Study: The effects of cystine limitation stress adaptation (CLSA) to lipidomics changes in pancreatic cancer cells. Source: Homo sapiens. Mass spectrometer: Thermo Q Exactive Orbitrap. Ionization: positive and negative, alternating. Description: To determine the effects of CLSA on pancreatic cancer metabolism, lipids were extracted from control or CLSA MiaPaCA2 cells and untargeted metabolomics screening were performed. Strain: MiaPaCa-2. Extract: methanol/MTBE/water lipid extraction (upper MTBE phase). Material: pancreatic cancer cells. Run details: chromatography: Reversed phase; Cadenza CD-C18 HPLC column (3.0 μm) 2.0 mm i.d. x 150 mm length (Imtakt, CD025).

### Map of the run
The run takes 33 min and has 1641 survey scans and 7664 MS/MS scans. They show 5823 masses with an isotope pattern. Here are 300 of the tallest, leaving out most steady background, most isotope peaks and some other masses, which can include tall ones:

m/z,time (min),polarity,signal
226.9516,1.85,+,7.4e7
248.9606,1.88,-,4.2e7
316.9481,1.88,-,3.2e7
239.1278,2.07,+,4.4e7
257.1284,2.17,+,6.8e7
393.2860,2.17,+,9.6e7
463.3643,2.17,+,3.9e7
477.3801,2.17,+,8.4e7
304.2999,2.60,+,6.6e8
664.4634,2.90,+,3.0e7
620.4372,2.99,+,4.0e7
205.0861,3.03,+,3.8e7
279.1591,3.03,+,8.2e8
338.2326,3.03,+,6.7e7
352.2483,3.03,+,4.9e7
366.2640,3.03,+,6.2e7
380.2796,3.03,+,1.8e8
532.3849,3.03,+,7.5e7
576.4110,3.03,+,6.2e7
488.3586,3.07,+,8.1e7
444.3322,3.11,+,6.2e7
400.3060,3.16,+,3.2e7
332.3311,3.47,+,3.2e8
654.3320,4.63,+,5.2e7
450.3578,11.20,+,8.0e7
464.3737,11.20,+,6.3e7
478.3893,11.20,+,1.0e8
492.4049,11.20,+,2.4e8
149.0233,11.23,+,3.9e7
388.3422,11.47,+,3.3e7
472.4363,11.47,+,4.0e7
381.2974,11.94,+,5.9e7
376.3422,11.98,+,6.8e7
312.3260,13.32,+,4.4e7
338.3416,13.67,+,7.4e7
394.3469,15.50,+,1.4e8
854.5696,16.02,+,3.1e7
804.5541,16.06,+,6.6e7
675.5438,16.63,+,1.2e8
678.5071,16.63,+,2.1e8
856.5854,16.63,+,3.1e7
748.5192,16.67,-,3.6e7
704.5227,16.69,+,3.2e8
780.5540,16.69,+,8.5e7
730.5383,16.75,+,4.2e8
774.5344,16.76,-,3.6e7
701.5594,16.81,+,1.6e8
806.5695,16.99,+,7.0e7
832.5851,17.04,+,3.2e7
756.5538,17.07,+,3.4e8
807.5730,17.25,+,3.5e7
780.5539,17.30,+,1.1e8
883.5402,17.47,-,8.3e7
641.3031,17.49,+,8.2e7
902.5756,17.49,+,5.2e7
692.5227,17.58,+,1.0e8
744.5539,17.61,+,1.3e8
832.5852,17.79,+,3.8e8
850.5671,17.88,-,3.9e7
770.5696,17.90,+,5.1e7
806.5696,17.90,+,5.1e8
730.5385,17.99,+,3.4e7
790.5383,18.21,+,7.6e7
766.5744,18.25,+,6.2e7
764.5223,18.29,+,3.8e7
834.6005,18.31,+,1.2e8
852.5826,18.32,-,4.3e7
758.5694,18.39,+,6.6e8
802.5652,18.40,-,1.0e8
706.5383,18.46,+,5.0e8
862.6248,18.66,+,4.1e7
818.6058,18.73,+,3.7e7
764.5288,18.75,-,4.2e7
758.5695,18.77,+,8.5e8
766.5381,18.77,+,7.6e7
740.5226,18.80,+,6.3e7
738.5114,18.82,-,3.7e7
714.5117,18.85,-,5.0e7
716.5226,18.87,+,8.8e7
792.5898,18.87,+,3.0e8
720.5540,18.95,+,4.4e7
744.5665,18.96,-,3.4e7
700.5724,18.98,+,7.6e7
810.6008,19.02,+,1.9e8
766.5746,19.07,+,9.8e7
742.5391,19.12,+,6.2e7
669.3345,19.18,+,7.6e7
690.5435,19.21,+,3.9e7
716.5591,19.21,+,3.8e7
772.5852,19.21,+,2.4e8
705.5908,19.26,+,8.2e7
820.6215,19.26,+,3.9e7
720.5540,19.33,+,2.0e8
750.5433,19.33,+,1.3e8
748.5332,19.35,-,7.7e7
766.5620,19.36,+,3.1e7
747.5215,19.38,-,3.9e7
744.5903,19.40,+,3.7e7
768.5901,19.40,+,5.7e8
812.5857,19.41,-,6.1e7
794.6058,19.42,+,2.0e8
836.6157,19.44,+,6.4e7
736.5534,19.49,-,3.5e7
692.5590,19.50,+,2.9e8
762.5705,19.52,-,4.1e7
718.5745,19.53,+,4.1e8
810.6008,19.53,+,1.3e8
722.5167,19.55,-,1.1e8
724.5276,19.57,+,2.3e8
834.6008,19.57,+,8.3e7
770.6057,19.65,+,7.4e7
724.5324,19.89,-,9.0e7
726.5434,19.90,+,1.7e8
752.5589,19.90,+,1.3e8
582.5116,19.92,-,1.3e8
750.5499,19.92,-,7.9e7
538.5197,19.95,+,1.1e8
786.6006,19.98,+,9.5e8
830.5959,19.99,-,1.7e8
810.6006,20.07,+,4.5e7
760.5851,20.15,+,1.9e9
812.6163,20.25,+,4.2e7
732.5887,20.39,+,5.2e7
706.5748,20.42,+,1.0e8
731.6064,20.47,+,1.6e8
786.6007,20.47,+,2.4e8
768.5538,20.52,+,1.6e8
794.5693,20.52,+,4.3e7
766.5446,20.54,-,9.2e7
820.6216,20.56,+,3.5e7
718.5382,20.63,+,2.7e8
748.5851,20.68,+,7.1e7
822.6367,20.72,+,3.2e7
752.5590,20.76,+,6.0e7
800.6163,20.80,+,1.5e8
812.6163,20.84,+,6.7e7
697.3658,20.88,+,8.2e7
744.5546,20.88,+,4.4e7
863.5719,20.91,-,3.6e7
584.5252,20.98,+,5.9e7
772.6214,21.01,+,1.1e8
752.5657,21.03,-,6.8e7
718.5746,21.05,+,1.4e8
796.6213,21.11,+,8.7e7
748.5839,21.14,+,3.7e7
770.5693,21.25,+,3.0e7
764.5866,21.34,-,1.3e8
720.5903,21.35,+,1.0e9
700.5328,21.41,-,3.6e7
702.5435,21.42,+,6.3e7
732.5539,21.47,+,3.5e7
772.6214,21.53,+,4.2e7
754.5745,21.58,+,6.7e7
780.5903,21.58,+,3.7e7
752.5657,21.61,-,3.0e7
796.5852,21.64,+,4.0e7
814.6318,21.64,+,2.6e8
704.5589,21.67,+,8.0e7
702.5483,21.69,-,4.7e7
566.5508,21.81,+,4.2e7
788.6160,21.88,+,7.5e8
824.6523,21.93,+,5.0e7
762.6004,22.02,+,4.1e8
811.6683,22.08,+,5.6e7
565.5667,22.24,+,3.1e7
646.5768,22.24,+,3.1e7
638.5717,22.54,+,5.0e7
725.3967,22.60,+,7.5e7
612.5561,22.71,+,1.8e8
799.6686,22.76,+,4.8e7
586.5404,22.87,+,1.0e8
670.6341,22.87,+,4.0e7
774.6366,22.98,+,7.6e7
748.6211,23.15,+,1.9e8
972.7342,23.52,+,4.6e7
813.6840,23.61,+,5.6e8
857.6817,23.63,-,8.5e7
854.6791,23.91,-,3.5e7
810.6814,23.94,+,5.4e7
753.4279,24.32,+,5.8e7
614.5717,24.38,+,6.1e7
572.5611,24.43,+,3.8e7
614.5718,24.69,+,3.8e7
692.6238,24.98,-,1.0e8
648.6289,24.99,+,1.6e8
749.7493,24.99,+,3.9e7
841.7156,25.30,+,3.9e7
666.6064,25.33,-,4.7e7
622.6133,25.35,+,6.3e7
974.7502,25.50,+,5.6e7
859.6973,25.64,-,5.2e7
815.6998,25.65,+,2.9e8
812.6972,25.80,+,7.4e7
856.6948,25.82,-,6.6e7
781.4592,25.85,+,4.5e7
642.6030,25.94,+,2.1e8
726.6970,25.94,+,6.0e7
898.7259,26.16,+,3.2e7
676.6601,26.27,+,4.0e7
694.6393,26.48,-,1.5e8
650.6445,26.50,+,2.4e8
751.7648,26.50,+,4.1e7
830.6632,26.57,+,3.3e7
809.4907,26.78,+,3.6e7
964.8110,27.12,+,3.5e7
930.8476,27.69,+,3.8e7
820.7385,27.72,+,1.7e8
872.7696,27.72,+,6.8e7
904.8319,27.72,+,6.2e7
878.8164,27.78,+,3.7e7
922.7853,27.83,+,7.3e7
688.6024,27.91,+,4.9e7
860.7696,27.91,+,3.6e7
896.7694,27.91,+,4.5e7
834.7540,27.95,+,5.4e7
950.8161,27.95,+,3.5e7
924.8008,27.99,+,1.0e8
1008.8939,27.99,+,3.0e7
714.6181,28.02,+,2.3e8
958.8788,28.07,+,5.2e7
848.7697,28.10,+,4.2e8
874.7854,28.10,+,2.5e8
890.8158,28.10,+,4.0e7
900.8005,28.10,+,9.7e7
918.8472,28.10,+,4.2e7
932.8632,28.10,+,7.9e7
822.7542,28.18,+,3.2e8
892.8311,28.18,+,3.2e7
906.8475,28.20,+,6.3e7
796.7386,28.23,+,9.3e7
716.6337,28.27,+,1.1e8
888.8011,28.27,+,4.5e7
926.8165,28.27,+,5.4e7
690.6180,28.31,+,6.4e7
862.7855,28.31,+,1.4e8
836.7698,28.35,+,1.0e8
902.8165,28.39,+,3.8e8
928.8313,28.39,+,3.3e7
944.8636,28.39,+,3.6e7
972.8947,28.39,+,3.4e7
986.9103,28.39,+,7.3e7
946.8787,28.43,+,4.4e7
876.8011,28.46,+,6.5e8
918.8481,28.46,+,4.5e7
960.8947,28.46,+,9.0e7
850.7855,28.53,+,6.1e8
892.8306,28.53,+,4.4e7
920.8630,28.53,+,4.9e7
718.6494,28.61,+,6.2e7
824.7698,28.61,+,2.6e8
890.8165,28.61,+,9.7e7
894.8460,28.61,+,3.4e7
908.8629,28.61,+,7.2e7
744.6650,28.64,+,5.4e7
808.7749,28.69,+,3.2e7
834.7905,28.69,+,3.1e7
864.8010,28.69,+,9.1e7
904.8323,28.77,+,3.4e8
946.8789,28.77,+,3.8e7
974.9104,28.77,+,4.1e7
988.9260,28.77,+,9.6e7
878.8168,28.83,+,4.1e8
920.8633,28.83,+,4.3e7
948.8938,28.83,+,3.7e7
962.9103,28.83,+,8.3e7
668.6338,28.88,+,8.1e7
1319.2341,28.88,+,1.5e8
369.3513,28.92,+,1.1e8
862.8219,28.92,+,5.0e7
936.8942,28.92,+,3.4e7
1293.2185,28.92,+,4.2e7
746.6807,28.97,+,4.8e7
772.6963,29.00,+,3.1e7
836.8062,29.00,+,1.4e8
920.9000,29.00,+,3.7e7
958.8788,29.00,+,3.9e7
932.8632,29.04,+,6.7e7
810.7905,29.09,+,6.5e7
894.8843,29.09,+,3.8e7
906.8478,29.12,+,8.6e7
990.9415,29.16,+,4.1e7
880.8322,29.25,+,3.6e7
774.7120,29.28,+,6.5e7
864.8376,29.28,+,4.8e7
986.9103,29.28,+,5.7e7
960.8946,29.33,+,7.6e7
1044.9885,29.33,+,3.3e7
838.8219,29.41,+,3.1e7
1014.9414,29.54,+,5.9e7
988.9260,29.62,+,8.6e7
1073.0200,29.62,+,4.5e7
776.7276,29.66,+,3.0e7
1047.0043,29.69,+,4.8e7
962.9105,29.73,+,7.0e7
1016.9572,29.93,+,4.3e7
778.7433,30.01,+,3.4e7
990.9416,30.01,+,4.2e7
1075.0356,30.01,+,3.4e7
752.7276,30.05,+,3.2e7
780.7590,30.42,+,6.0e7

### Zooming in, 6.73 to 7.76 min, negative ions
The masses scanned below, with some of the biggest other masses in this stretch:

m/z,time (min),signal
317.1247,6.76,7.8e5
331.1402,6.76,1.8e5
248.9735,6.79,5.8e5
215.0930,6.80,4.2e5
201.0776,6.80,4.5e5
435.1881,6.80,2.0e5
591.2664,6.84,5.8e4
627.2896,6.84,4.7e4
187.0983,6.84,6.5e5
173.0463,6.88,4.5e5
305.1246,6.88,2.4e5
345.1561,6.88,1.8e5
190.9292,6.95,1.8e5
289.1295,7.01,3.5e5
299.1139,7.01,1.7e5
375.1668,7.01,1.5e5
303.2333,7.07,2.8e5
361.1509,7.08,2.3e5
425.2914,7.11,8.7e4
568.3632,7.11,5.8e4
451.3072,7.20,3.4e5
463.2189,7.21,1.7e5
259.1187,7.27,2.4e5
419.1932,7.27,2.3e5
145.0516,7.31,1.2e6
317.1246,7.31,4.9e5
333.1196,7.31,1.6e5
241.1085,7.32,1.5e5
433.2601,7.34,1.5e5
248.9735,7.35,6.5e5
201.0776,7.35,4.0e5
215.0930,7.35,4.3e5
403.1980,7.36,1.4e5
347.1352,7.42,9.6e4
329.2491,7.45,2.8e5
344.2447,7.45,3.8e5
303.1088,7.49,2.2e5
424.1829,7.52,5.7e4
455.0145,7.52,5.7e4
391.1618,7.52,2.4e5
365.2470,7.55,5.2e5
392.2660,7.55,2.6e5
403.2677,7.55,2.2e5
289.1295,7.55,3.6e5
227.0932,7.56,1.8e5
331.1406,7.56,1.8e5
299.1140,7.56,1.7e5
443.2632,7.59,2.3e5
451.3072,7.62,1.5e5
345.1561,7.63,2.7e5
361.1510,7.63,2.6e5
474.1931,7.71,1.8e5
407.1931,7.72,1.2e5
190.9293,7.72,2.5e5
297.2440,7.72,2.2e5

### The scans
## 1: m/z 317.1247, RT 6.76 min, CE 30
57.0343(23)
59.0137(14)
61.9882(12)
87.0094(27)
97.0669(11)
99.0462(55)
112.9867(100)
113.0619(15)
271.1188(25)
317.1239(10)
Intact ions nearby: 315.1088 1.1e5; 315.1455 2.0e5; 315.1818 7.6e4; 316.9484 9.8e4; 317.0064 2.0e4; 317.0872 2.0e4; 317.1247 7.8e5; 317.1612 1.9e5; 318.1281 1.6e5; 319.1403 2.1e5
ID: Precursor loses CH2O2 to 271.1188. Tentative composition C14H21O8-. The call may need more than this one scan.

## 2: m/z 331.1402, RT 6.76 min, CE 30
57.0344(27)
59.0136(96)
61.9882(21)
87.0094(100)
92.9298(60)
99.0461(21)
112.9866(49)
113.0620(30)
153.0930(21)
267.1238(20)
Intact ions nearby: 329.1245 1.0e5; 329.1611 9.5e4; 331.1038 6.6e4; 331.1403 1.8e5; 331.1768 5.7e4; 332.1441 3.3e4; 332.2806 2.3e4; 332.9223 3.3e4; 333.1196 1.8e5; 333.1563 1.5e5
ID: Precursor loses CH2O2 + H2O to 267.1238. Small ions: 153.0930 C9H13O2-, 87.0094 C3H3O3-, 59.0136 C2H3O2-, 57.0344 C3H5O-.

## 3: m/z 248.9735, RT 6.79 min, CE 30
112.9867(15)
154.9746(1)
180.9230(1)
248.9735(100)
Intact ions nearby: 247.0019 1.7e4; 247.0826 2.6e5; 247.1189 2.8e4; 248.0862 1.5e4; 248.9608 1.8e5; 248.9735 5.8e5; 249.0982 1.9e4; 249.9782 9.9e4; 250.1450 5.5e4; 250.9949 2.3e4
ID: Reads as inorganic or metal-containing ion. This scan alone may not settle the call.

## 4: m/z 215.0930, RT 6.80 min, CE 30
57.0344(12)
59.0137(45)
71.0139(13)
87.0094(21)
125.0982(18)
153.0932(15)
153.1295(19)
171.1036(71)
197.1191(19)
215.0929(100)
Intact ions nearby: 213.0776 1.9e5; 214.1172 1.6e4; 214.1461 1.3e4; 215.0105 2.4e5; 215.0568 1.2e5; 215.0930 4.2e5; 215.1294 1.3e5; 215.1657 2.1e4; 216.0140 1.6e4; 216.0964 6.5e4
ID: Precursor loses CO2 to 171.1036. Tentative composition C10H15O5-. The spectrum may be mixed.

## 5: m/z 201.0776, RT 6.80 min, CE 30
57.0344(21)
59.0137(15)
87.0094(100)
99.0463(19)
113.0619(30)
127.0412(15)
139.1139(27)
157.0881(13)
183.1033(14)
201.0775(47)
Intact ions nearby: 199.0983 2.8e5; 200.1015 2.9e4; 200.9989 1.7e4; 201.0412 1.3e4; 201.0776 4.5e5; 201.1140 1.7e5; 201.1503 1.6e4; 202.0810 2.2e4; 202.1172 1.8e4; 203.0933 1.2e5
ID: Precursor loses CO2 to 157.0881. Peaks explained: 113.0619 C6H9O2-, 87.0094 C3H3O3-, 59.0137 C2H3O2-, 57.0344 C3H5O-. Tentative composition C9H13O5-.

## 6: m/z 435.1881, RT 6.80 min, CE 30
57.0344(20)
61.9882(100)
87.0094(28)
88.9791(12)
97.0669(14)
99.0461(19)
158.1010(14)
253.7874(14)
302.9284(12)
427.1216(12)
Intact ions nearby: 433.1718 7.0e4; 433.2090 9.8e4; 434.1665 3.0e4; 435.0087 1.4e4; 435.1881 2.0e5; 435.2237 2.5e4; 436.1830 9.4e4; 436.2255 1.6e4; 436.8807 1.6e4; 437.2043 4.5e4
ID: Small ions: 87.0094 C3H3O3-, 57.0344 C3H5O-.

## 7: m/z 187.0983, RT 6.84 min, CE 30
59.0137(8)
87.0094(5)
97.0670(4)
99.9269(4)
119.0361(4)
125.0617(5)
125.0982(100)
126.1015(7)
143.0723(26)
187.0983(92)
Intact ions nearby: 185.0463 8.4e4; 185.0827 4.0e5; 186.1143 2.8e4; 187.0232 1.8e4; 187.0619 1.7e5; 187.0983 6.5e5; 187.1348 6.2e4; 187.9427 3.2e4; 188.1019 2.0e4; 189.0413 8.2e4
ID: Tentative composition C9H15O4-. The call may need more than this one scan.

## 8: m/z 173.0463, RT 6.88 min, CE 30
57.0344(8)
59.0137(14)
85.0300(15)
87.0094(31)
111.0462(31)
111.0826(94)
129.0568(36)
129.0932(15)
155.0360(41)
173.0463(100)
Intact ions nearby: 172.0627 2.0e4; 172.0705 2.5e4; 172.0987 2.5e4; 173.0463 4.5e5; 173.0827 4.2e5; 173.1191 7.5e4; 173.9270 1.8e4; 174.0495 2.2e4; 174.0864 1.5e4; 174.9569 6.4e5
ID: Precursor loses H2O to 155.0360, CO2 to 129.0568. Fragment formulas: 155.0360 C7H7O4-, 129.0568 C6H9O3-, 111.0462 C6H7O2-, 87.0094 C3H3O3-. The ion is C7H9O5-. The spectrum may be mixed.

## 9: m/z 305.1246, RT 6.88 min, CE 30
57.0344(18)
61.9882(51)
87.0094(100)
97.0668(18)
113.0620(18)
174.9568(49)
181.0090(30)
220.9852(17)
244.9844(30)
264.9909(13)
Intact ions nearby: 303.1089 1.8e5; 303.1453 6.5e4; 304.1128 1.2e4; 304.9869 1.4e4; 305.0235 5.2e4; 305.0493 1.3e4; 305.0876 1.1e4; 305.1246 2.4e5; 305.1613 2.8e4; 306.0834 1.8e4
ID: Tentative composition C13H21O8-. Another ion of the same compound would help confirm this.

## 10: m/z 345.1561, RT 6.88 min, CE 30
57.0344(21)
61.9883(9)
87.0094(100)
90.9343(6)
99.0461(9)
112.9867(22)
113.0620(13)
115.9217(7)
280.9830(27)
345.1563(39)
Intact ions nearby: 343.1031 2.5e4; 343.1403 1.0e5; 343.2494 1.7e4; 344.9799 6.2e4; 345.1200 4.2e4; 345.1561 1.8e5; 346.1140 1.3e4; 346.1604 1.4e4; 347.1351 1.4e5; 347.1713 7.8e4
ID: Small ions: 87.0094 C3H3O3-, 57.0344 C3H5O-. Candidate ion formulas, none certain: C16H25O8-, score 0.41; C17H21N4O4-, score 0.13.

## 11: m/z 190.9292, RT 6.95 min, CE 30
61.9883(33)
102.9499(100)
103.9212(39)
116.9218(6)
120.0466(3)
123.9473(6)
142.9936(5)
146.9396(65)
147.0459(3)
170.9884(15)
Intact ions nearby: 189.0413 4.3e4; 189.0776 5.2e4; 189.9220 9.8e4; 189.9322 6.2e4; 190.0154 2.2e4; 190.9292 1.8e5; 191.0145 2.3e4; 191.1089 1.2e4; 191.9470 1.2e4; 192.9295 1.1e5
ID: Reads as inorganic or metal-containing ion.

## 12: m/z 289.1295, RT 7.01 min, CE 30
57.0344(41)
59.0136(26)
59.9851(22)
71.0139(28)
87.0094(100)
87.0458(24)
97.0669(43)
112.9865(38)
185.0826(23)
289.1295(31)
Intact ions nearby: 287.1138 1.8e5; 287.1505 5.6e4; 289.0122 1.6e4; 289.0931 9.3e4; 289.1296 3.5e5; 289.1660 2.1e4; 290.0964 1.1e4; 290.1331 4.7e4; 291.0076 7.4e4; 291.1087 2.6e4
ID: Assigned product ions: 97.0669 C6H9O-, 87.0094 C3H3O3-, 57.0344 C3H5O-. Tentative composition C13H21O7-.

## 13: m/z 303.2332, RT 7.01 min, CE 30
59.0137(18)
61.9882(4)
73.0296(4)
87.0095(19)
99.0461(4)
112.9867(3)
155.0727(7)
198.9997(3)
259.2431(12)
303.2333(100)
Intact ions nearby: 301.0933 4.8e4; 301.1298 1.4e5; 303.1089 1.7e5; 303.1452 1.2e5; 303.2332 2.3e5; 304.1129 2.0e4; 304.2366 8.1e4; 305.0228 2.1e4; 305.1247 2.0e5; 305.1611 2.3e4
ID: Precursor loses CO2 to 259.2431. Tentative composition C20H31O2-. Another ion of the same compound would help confirm this. The spectrum may be mixed.

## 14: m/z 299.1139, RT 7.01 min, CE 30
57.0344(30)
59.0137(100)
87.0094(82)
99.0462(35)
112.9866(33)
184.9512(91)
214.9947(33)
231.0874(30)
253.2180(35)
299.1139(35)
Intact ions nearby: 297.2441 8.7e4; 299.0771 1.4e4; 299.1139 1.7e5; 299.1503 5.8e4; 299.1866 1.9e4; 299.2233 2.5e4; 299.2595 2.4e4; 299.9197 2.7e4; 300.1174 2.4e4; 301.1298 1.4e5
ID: Tentative composition C14H19O7-. This scan alone may not settle the call.

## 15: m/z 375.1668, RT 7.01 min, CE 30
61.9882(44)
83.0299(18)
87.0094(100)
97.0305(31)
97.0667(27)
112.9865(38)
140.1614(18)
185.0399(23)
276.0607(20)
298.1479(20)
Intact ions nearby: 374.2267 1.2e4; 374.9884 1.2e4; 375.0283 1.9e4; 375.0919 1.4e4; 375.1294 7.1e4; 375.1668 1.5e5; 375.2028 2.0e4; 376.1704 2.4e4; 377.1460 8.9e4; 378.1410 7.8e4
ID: Small ions: 97.0667 C6H9O-, 87.0094 C3H3O3-.

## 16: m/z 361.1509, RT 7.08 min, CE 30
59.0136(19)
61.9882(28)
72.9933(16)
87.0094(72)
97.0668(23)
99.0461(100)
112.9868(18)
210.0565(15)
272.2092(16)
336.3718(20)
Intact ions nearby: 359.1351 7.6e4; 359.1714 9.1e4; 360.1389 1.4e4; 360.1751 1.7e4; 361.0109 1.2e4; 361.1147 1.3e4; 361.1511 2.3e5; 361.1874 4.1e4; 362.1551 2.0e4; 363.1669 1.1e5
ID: Small ions: 87.0094 C3H3O3-, 72.9933 C2HO3-, 59.0136 C2H3O2-.

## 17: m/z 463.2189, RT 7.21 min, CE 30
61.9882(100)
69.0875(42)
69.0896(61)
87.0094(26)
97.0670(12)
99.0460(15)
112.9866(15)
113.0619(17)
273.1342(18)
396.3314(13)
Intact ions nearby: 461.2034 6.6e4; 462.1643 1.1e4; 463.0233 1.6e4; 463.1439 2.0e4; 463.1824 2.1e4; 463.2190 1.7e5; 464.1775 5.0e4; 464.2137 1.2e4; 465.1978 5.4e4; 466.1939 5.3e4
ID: Small ions: 99.0460 C5H7O2-, 87.0094 C3H3O3-.

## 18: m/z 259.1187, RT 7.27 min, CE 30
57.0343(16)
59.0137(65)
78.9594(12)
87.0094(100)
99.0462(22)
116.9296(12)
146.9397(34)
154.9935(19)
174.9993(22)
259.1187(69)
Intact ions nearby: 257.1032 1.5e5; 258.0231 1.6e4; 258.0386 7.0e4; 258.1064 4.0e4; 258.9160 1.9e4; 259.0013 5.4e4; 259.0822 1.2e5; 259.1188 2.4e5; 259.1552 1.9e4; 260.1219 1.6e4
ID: Assigned product ions: 99.0462 C5H7O2-, 87.0094 C3H3O3-, 59.0137 C2H3O2-. Tentative composition C12H19O6-.

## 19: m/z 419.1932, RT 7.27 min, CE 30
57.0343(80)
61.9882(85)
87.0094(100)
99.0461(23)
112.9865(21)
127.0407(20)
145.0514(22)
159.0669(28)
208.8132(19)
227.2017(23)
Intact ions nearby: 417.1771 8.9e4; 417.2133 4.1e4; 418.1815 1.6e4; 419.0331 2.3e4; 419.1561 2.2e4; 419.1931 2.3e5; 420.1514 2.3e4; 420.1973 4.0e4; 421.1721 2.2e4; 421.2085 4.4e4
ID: Probably not a sample metabolite as such: magnesium adduct ion, MgC18H34NO6Cl-.

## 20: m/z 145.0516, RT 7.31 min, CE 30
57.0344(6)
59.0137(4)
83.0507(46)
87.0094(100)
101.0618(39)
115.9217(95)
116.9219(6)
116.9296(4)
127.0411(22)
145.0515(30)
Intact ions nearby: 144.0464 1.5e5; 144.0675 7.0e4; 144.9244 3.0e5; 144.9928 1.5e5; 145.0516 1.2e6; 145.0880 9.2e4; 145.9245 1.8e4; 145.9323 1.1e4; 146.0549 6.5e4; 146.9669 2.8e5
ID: Precursor loses H2O to 127.0411, CO2 to 101.0618. Assigned product ions: 87.0094 C3H3O3-, 83.0507 C5H7O-. Tentative composition C6H9O4-.

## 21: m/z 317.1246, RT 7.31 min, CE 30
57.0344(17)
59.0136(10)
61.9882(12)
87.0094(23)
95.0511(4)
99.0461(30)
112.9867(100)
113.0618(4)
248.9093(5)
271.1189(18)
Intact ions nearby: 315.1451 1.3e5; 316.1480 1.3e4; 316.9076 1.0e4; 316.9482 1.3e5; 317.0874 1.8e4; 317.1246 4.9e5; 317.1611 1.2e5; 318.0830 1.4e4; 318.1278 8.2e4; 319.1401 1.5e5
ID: Precursor loses CH2O2 to 271.1189. Tentative composition C14H21O8-. Another ion of the same compound would help confirm this.

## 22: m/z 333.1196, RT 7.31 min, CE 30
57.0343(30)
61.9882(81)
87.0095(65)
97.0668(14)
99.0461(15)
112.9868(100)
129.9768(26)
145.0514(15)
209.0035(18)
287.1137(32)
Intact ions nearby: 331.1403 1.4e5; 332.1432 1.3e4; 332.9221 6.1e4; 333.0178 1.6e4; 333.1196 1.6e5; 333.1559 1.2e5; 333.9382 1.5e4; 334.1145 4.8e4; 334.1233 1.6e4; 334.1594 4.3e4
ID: Precursor loses CH2O2 to 287.1137. Tentative composition C14H21O9-. Another ion of the same compound would help confirm this. The spectrum may be mixed.

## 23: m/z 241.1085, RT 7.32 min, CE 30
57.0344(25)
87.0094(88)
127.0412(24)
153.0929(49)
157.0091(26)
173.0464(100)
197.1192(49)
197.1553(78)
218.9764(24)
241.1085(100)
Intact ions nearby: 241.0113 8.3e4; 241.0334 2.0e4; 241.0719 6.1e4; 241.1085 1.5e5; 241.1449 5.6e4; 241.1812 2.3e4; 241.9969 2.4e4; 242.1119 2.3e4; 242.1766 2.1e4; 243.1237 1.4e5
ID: Precursor loses CO2 to 197.1192, C5H8 to 173.0464. Tentative composition C12H17O5-. Another ion of the same compound would help confirm this. The spectrum may be mixed.

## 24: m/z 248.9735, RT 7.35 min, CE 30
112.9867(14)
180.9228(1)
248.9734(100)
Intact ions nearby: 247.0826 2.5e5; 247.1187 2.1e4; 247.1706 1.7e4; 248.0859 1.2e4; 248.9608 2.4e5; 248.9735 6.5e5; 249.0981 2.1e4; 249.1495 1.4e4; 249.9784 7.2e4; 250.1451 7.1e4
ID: Reads as inorganic or metal-containing ion.

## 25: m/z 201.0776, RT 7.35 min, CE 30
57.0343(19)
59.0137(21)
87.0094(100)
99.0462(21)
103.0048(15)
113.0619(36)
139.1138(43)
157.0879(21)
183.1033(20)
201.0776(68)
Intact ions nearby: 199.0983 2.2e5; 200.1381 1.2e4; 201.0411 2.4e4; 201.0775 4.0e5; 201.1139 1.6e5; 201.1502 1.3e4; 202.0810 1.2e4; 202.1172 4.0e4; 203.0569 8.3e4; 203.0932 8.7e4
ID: Precursor loses CO2 to 157.0879. Peaks explained: 157.0879 C8H13O3-, 103.0048 C3H3O4-, 99.0462 C5H7O2-, 87.0094 C3H3O3-, 59.0137 C2H3O2-, 57.0343 C3H5O-. Tentative composition C9H13O5-.

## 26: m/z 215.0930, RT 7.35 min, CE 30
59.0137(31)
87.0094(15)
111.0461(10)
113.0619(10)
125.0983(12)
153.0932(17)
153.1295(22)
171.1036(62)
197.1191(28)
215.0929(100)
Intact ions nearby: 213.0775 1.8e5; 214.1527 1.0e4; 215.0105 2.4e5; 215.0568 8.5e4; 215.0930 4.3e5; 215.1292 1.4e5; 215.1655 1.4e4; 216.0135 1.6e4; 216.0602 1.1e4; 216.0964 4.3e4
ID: Precursor loses CO2 to 171.1036. Tentative composition C10H15O5-. The call may need more than this one scan. The spectrum may be mixed.

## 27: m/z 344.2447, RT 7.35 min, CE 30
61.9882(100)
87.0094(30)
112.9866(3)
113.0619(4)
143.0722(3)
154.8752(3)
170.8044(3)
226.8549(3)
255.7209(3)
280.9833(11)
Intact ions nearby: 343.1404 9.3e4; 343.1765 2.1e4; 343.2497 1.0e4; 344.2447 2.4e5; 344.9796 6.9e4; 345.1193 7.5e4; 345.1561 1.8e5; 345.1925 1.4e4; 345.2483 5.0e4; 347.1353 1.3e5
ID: Small ions: 87.0094 C3H3O3-. Candidate ion formulas, none certain: C18H34NO5-, score 0.89.

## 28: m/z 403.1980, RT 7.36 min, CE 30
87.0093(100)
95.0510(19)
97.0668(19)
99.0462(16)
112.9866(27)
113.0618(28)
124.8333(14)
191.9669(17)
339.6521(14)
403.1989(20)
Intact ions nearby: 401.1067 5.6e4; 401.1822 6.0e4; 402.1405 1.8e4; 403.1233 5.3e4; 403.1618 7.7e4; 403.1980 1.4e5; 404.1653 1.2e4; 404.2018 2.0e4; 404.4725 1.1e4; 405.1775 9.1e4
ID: Small ions: 95.0510 C6H7O-, 87.0093 C3H3O3-.

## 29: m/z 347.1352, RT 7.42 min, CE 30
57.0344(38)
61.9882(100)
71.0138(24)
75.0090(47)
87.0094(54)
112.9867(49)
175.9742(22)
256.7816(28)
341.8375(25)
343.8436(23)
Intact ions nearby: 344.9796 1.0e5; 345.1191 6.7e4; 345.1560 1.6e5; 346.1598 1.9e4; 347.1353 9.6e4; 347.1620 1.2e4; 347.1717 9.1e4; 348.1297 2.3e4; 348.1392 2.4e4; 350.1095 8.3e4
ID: Small ions: 87.0094 C3H3O3-, 75.0090 C2H3O3-, 71.0138 C3H3O2-, 57.0344 C3H5O-. The spectrum may be mixed.

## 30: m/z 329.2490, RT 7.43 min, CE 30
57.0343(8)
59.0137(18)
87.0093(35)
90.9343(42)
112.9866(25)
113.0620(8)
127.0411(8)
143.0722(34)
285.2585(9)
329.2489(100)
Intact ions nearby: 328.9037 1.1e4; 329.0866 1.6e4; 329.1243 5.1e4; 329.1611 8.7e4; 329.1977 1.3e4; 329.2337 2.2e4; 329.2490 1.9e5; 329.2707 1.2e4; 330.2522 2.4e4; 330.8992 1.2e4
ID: Small ions: 87.0093 C3H3O3-, 59.0137 C2H3O2-, 57.0343 C3H5O-. The spectrum may be mixed.

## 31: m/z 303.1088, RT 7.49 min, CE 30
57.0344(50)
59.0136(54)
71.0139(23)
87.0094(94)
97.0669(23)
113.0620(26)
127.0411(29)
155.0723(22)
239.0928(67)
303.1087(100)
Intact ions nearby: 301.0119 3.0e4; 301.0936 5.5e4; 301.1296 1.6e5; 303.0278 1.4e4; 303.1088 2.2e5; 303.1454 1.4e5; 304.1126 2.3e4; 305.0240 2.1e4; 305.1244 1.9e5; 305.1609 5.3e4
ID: Precursor loses CH2O2 + H2O to 239.0928. Small ions: 87.0094 C3H3O3-, 71.0139 C3H3O2-, 59.0136 C2H3O2-, 57.0344 C3H5O-.

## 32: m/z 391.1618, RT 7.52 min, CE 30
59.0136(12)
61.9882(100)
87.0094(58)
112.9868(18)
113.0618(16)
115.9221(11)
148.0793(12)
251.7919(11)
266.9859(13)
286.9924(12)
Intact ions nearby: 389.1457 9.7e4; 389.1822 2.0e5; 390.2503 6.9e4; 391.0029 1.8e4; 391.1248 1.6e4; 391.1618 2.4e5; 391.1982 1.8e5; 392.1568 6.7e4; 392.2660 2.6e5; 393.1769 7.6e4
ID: Small ions: 87.0094 C3H3O3-, 59.0136 C2H3O2-. Candidate ion formulas, none certain: C18H23N4O6-, score 0.12.

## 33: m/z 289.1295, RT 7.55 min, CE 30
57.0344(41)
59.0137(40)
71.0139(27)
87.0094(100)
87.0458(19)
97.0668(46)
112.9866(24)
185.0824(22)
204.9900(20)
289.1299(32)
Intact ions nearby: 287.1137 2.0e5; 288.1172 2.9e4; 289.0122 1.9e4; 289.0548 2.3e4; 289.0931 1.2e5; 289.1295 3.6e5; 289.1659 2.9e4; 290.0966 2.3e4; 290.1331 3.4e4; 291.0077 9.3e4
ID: Fragments: 97.0668 C6H9O-, 87.0094 C3H3O3-, 59.0137 C2H3O2-, 57.0344 C3H5O-. Tentative composition C13H21O7-.

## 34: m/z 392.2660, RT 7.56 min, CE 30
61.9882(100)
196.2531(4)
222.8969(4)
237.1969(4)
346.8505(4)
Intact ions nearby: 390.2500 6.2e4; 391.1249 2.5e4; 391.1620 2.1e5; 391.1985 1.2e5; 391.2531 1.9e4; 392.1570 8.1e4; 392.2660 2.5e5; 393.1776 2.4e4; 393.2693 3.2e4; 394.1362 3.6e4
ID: Candidate ion formulas, none certain: C19H38NO7-, score 0.68.

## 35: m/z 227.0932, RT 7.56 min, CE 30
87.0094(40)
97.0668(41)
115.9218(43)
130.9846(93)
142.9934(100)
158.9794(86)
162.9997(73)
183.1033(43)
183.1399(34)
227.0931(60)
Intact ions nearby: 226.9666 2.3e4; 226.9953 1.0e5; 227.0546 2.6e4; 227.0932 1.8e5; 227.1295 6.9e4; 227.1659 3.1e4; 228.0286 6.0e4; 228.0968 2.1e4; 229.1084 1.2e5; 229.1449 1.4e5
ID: Precursor loses CO2 to 183.1033. Tentative composition C11H15O5-. Another ion of the same compound would help confirm this. The spectrum may be mixed.

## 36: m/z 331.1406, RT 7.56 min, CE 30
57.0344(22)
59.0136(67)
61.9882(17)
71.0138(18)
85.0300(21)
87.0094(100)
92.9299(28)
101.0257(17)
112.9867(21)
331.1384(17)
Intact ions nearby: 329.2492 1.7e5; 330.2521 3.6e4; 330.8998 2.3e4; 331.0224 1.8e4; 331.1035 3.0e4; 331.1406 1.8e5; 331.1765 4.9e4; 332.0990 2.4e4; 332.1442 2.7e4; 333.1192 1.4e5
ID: Candidate ion formulas, none certain: C15H23O8-, score 0.84; C16H19N4O4-, score 0.15. Under C15H23O8-: assigned ions: 87.0094 C3H3O3-, 85.0300 C4H5O2-, 59.0136 C2H3O2-, 57.0344 C3H5O-.

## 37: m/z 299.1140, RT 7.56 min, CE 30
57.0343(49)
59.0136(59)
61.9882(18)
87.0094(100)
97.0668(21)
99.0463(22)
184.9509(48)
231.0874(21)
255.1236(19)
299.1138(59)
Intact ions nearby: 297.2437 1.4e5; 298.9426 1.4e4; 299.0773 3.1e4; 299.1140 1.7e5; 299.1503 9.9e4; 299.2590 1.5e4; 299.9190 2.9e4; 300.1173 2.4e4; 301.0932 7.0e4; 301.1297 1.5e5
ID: Peaks explained: 231.0874 C10H15O6-, 87.0094 C3H3O3-, 59.0136 C2H3O2-, 57.0343 C3H5O-. The ion is C14H19O7-.

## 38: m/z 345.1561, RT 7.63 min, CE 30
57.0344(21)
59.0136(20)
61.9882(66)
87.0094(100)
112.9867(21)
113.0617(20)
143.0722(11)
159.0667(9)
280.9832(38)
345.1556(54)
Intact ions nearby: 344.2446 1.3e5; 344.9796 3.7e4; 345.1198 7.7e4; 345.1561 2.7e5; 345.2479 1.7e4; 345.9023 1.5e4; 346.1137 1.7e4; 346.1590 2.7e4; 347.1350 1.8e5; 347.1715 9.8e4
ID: Tentative composition C16H25O8-. The call may need more than this one scan.

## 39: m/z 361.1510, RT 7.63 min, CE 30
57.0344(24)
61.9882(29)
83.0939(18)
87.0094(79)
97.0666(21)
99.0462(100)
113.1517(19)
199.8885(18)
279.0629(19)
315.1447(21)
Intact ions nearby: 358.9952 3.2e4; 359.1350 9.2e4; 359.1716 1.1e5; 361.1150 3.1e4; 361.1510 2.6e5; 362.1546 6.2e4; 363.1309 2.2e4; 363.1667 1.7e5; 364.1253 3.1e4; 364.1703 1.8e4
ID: Precursor loses CH2O2 to 315.1447. Small ions: 97.0666 C6H9O-, 87.0094 C3H3O3-, 57.0344 C3H5O-.

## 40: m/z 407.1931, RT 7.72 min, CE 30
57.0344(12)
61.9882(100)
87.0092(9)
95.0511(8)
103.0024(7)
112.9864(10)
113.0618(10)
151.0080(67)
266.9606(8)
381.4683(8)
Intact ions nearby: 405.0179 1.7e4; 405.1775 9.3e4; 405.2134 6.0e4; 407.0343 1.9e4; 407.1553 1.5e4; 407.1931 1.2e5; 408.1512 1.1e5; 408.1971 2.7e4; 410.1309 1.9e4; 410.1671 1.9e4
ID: Small ions: 87.0092 C3H3O3-, 57.0344 C3H5O-.

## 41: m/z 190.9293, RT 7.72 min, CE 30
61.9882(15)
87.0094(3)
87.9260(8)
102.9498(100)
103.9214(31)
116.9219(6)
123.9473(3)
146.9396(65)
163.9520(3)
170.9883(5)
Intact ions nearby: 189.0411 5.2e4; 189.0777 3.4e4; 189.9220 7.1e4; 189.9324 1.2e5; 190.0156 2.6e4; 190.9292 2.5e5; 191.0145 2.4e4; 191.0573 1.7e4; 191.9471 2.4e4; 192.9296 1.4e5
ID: Reads as inorganic or metal-containing ion.

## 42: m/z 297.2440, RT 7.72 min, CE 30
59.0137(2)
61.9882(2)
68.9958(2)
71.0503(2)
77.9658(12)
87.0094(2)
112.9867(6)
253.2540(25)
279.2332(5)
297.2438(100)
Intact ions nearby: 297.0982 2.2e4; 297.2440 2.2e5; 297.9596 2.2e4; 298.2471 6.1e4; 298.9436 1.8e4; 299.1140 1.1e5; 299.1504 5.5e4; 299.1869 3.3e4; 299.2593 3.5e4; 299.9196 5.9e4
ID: Fragment formulas: 279.2332 C18H31O2-, 253.2540 C17H33O-, 87.0094 C3H3O3-, 71.0503 C4H7O-, 59.0137 C2H3O2-. The ion is C18H33O3-.

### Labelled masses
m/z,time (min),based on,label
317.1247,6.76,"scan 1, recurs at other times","tentatively C14H21O8- (perhaps background, or a peak's tail)"
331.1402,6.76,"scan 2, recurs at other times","unknown (perhaps background, or a peak's tail)"
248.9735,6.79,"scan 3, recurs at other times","probably an inorganic or metal-containing ion (perhaps background, or a peak's tail)"
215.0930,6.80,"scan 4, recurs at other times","tentatively C10H15O5- (the spectrum may be mixed) (perhaps background, or a peak's tail)"
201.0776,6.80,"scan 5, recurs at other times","tentatively C9H13O5- (perhaps background, or a peak's tail)"
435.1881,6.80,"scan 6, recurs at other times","unknown (perhaps background, or a peak's tail)"
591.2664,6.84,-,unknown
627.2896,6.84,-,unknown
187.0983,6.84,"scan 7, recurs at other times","tentatively C9H15O4- (perhaps background, or a peak's tail)"
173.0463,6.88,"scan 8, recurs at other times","C7H9O5- (the spectrum may be mixed) (perhaps background, or a peak's tail)"
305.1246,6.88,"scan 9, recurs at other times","tentatively C13H21O8- (perhaps background, or a peak's tail)"
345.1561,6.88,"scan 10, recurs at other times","unknown (perhaps background, or a peak's tail)"
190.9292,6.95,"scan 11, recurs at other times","probably an inorganic or metal-containing ion (perhaps background, or a peak's tail)"
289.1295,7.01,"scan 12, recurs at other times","tentatively C13H21O7- (perhaps background, or a peak's tail)"
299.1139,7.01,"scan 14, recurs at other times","tentatively C14H19O7- (perhaps background, or a peak's tail)"
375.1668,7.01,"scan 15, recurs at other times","unknown (perhaps background, or a peak's tail)"
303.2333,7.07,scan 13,tentatively C20H31O2- (the spectrum may be mixed)
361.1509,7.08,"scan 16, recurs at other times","unknown (perhaps background, or a peak's tail)"
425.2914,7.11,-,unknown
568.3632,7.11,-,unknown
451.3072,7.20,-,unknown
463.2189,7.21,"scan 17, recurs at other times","unknown (perhaps background, or a peak's tail)"
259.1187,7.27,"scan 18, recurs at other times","tentatively C12H19O6- (perhaps background, or a peak's tail)"
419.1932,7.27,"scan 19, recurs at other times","probably a magnesium adduct ion (perhaps background, or a peak's tail)"
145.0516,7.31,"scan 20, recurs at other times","tentatively C6H9O4- (perhaps background, or a peak's tail)"
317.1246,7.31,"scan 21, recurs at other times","tentatively C14H21O8- (perhaps background, or a peak's tail)"
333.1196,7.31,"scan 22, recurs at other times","tentatively C14H21O9- (the spectrum may be mixed) (perhaps background, or a peak's tail)"
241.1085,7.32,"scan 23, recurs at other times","tentatively C12H17O5- (the spectrum may be mixed) (perhaps background, or a peak's tail)"
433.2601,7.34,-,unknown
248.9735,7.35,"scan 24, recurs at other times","probably an inorganic or metal-containing ion (perhaps background, or a peak's tail)"
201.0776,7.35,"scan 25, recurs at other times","tentatively C9H13O5- (perhaps background, or a peak's tail)"
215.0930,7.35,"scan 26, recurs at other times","tentatively C10H15O5- (the spectrum may be mixed) (perhaps background, or a peak's tail)"
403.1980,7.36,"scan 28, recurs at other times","unknown (perhaps background, or a peak's tail)"
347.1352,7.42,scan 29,unknown
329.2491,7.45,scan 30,unknown
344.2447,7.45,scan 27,unknown
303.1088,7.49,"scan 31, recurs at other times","unknown (perhaps background, or a peak's tail)"
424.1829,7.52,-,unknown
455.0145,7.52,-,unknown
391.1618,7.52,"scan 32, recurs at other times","unknown (perhaps background, or a peak's tail)"
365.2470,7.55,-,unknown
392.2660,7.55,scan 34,unknown
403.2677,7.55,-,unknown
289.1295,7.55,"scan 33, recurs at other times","tentatively C13H21O7- (perhaps background, or a peak's tail)"
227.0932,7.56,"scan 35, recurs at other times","tentatively C11H15O5- (the spectrum may be mixed) (perhaps background, or a peak's tail)"
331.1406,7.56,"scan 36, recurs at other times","unknown (perhaps background, or a peak's tail)"
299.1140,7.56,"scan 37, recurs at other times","C14H19O7- (perhaps background, or a peak's tail)"
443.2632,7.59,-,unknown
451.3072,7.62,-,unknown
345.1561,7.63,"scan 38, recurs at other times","tentatively C16H25O8- (perhaps background, or a peak's tail)"
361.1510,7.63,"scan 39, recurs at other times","unknown (perhaps background, or a peak's tail)"
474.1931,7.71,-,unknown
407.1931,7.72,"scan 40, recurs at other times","unknown (perhaps background, or a peak's tail)"
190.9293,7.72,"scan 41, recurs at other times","probably an inorganic or metal-containing ion (perhaps background, or a peak's tail)"
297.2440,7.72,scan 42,C18H33O3-